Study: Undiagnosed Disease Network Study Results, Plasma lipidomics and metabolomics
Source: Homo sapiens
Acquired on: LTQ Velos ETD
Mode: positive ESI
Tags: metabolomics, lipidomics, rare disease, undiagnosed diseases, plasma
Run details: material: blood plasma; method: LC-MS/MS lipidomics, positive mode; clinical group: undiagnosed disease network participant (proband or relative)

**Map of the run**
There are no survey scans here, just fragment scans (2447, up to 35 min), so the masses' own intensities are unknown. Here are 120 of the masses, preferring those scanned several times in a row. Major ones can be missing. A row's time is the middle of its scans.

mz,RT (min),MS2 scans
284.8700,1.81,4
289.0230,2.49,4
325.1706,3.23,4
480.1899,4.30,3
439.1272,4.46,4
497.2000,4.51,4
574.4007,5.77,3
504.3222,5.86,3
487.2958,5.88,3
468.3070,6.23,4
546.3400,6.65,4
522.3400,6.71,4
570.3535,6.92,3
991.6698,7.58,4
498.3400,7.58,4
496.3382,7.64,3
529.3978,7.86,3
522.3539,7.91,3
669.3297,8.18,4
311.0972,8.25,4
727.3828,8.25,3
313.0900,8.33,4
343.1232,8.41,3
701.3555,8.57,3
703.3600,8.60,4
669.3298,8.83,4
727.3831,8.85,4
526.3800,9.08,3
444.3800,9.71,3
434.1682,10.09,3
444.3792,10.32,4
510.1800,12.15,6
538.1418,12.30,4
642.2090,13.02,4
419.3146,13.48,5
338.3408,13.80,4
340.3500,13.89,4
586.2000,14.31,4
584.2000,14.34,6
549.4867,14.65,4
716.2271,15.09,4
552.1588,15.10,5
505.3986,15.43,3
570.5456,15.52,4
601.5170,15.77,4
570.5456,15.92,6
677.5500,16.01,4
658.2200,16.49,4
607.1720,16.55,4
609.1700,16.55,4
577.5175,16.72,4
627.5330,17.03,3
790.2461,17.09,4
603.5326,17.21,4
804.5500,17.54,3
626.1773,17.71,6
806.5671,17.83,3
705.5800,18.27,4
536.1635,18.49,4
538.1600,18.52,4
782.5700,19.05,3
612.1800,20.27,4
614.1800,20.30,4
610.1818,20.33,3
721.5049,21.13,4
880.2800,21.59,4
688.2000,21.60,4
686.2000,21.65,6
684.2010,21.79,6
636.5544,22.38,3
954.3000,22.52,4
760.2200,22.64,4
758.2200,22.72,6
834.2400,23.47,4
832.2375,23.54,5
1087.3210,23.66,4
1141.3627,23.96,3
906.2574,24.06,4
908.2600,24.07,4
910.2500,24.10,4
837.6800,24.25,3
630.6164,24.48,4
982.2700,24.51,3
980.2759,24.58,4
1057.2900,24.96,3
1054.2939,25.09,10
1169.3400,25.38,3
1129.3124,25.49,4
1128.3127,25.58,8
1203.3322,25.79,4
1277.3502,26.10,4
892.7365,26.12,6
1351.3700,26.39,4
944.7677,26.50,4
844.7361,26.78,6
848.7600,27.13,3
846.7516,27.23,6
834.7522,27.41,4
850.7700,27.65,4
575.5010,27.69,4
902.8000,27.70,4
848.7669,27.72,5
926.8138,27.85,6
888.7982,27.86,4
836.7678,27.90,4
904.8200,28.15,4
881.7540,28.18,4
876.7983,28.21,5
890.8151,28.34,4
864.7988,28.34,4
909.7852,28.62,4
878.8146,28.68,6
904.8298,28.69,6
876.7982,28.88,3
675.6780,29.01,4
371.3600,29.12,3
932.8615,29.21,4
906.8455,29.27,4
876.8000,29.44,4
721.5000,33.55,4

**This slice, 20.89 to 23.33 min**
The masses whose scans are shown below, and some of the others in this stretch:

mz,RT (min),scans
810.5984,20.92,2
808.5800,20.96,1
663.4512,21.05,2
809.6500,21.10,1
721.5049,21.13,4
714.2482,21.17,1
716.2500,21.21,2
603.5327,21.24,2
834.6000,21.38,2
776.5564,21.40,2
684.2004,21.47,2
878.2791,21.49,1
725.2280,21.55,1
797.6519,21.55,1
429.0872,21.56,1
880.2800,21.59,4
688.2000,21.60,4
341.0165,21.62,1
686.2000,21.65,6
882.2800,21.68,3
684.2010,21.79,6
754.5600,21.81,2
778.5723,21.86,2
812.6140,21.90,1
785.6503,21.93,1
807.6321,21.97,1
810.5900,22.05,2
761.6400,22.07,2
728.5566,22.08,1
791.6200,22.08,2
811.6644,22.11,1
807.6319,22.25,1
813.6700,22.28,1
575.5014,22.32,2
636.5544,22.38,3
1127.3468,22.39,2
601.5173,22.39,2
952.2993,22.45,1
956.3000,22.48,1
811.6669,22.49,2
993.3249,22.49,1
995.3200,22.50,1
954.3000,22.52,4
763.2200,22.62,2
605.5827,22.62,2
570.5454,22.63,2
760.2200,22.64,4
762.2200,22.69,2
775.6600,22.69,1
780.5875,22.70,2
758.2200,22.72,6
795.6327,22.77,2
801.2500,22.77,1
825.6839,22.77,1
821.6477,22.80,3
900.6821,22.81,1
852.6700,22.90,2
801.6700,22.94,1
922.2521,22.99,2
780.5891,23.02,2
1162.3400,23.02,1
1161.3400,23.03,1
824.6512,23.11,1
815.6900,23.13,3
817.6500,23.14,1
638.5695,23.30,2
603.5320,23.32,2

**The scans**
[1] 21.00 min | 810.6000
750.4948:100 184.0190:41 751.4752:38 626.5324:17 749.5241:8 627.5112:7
Ion formula probably C46H85NO8P+. A better scan would help confirm this. Some main peaks are unassigned, so the spectrum may be mixed.

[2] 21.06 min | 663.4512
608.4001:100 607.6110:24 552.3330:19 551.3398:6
Likely Tris(2,4-di-tert-butylphenyl)phosphate, CC(C)(C)c1ccc(OP(=O)(Oc2ccc(C(C)(C)C)cc2C(C)(C)C)Oc2ccc(C(C)(C)C)cc2C(C)(C)C)c(C(C)(C)C)c1 (C42H63O4P, [M+H]+). (p = 0.78). Likely class: Organic phosphoric acids and derivatives. A better scan would help confirm this.
Possible structures for C42H63O4P [M+H]+ (probability): Tris(2,4-di-tert-butylphenyl)phosphate, CC(C)(C)c1ccc(OP(=O)(Oc2ccc(C(C)(C)C)cc2C(C)(C)C)Oc2ccc(C(C)(C)C)cc2C(C)(C)C)c(C(C)(C)C)c1: 0.78 | none of these: 0.22
Assigned peaks: 608.4001 = C38H57O4P+•

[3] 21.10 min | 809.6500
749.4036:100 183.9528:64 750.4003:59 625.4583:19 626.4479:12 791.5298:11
Ion formula probably C47H90N2O6P+. A better scan would help confirm this. Some main peaks are unassigned, so the spectrum may be mixed.

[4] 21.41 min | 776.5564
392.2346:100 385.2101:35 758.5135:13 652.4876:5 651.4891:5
The ion is C45H79NO7P+. (p = 0.97). Likely class: Glycerophospholipids. A better scan would help confirm this.
Assigned peaks: 392.2346 = C22H35NO3P+ | 651.4891 = C42H68O3P+

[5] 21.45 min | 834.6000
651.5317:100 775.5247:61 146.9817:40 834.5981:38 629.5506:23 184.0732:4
Ion formula probably C46H86NNaO8P+. (p = 0.59). Likely class: Glycerophospholipids.
Assigned peaks: 146.9817 = C2H5NaO4P+ | 629.5506 = C41H73O4+ | 775.5247 = C43H77NaO8P+ | 834.5981 = precursor

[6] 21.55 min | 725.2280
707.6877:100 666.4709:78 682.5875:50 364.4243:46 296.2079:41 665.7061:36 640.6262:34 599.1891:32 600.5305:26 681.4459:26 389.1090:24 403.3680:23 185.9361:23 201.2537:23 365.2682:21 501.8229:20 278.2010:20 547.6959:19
Ion formula probably C33H41O18+. A better scan would help confirm this. Some main peaks are unassigned, so the spectrum may be mixed.

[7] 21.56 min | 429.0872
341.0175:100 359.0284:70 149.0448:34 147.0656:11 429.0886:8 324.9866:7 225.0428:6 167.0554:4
Likely siloxane background ion. (p = 0.95)

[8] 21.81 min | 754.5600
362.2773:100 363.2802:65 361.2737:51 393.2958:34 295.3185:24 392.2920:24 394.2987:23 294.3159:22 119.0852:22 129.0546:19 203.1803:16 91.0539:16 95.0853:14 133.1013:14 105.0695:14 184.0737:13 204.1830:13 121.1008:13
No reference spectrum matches. No confident formula. By mass alone: 133.1013 C10H13+, 129.0546 C6H9O3+, 121.1008 C9H13+, 119.0852 C9H11+, 105.0695 C8H9+, 95.0853 C7H11+, 91.0539 C7H7+.

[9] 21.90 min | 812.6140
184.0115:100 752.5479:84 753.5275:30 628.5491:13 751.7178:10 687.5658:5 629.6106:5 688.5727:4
The ion is C46H87NO8P+. A better scan would help confirm this.

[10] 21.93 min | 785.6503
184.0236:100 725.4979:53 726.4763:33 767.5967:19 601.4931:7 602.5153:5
Ion formula probably C45H90N2O6P+. Some main peaks are unassigned, so the spectrum may be mixed.

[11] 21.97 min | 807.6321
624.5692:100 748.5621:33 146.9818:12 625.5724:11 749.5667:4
A weak lead: SM 40:2;O2, C45H89N2O6P, [M+Na]+. (p = 0.51).
Assigned peaks: 146.9818 = C2H5NaO4P+ | 748.5621 = C42H80NNaO6P+

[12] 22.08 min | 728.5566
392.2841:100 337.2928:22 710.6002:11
Ion formula probably C41H79NO7P+. (p = 0.68) Likely class: Glycerophospholipids.

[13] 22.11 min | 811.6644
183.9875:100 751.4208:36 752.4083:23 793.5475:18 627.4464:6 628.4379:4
Ion formula probably C47H92N2O6P+. A better scan would help confirm this.

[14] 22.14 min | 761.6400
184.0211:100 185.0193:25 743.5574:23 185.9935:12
Ion formula probably C43H88N2O6P+. What was isolated is the M+2 isotope of that ion.

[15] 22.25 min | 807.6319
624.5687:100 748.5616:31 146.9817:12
A weak lead: SM 40:2;O2, C45H89N2O6P, [M+Na]+. (p = 0.51).
Assigned peaks: 146.9817 = C2H5NaO4P+ | 748.5616 = C42H80NNaO6P+

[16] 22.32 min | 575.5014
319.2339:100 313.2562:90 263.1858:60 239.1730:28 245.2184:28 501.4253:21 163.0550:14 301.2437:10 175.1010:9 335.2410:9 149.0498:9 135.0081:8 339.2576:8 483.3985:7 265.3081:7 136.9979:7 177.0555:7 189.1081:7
The ion is C37H67O4+. A better scan would help confirm this. Some main peaks are unassigned, so the spectrum may be mixed.

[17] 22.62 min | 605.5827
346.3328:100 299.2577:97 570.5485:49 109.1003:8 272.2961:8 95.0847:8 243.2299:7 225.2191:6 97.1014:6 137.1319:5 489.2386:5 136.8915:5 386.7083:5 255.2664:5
Likely inorganic or metal-containing ion. A better scan would help confirm this. (p = 0.78)

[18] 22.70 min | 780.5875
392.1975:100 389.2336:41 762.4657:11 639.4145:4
The ion is C45H83NO7P+. (p = 0.98). Likely class: Glycerophospholipids. A better scan would help confirm this.
Assigned peaks: 392.1975 = C21H31NO4P+

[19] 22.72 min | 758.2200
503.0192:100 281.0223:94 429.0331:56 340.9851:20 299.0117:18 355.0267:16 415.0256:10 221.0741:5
Likely siloxane background ion. A better scan would help confirm this. (p = 0.93)

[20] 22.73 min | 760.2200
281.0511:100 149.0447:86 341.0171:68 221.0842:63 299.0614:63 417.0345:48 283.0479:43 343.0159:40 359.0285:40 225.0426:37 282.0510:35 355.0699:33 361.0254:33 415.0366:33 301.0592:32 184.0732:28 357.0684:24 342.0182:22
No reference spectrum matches. No confident formula. By mass alone: 149.0447 C5H9O5+.

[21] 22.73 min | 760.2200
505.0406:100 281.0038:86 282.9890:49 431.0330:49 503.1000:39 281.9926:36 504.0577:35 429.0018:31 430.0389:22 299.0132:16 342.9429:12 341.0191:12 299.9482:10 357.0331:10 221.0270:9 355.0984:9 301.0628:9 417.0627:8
Likely siloxane background ion. A better scan would help confirm this. (p = 0.93)

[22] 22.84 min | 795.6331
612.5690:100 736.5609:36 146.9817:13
C44H89N2NaO6P+; most likely C44H89N2O6P as [M+Na]+. No structure assigned. (p = 0.76). Likely class: Sphingolipids.
Assigned peaks: 146.9817 = C2H5NaO4P+ | 736.5609 = C41H80NNaO6P+

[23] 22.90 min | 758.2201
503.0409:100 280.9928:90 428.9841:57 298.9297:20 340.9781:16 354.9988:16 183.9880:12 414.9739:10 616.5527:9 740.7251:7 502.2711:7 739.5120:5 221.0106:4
Likely siloxane background ion. A better scan would help confirm this. (p = 0.93)

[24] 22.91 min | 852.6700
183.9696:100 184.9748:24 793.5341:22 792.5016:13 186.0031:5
Ion formula probably C50H93NO7P+. What was isolated is the M+2 isotope of that ion.

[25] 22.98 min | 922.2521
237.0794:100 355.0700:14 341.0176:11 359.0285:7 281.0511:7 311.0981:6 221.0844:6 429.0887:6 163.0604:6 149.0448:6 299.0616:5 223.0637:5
Likely siloxane background ion. (p = 0.95)

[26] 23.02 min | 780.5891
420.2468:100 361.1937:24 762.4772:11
The ion is C45H83NO7P+. A better scan would help confirm this.

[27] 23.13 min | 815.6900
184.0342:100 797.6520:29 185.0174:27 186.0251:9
Ion formula probably C47H94N2O6P+. What was isolated is the M+2 isotope of that ion.

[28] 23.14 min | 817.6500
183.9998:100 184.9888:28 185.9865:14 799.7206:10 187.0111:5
A weak lead: PC 38:1, C46H90NO8P, [M+H]+. What was isolated is the M+1 isotope of that ion. (p = 0.63)

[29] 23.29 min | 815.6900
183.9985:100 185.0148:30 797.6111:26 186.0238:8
Ion formula probably C47H94N2O6P+. What was isolated is the M+2 isotope of that ion.

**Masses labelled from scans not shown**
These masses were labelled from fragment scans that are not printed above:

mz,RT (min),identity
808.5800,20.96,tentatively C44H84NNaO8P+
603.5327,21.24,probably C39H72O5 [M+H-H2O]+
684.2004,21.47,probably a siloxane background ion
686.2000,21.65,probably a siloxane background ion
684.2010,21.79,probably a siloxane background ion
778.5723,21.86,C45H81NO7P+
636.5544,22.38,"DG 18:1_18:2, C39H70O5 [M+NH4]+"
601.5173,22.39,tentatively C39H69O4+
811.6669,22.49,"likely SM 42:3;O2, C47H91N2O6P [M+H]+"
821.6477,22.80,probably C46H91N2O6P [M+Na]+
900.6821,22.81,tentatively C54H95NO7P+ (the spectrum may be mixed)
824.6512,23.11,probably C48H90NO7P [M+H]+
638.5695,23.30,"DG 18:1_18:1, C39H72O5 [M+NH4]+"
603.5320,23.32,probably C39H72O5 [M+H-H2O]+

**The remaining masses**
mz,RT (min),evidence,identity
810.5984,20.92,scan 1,tentatively C46H85NO8P+ (the spectrum may be mixed)
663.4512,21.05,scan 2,"likely Tris(2,4-di-tert-butylphenyl)phosphate, C42H63O4P [M+H]+, usually a lab contaminant"
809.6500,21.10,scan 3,tentatively C47H90N2O6P+ (the spectrum may be mixed)
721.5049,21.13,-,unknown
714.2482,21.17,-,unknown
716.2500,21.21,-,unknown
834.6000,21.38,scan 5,tentatively C46H86NNaO8P+
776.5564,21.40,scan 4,probably C45H79NO7P+
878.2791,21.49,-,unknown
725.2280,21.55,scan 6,tentatively C33H41O18+ (the spectrum may be mixed)
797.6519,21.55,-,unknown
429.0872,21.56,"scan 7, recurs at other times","probably a siloxane background ion (perhaps background, or a peak's tail)"
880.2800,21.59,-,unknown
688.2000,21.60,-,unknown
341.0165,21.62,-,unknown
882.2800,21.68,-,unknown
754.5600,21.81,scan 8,unknown
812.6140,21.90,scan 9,probably C46H87NO8P+
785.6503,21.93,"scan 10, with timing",probably [M+H]+ of the molecule that gives 807.6321 (tentatively SM 40:2;O2)
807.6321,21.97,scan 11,"tentatively SM 40:2;O2, C45H89N2O6P [M+Na]+"
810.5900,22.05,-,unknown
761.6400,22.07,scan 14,perhaps an isotope peak of C43H88N2O6P+
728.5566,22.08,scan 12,tentatively C41H79NO7P+
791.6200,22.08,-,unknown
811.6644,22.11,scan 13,tentatively C47H92N2O6P+
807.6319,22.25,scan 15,"tentatively SM 40:2;O2, C45H89N2O6P [M+Na]+"
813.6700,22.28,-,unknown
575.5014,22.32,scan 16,probably C37H67O4+ (the spectrum may be mixed)
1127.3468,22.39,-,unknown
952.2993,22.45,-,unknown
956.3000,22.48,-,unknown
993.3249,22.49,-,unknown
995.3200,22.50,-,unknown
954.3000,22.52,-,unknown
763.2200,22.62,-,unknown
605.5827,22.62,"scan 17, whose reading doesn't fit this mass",unknown
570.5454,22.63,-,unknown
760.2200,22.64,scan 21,probably a siloxane background ion
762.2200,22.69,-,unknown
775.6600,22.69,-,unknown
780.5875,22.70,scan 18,probably C45H83NO7P+
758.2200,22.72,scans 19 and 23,probably a siloxane background ion
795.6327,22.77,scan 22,probably C44H89N2O6P [M+Na]+
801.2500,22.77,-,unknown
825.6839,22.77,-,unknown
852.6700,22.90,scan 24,perhaps an isotope peak of C50H93NO7P+
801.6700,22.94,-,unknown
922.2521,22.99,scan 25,probably a siloxane background ion
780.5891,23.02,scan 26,probably C45H83NO7P+
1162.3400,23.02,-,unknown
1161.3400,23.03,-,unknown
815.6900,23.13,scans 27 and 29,perhaps an isotope peak of C47H94N2O6P+
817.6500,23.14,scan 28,perhaps an isotope peak of C46H91NO8P+

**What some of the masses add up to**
- At 21.97 min, 2 masses probably come from one molecule, tentatively SM 40:2;O2 (C45H89N2O6P): 807.6321 [M+Na]+ and 785.6503 [M+H]+.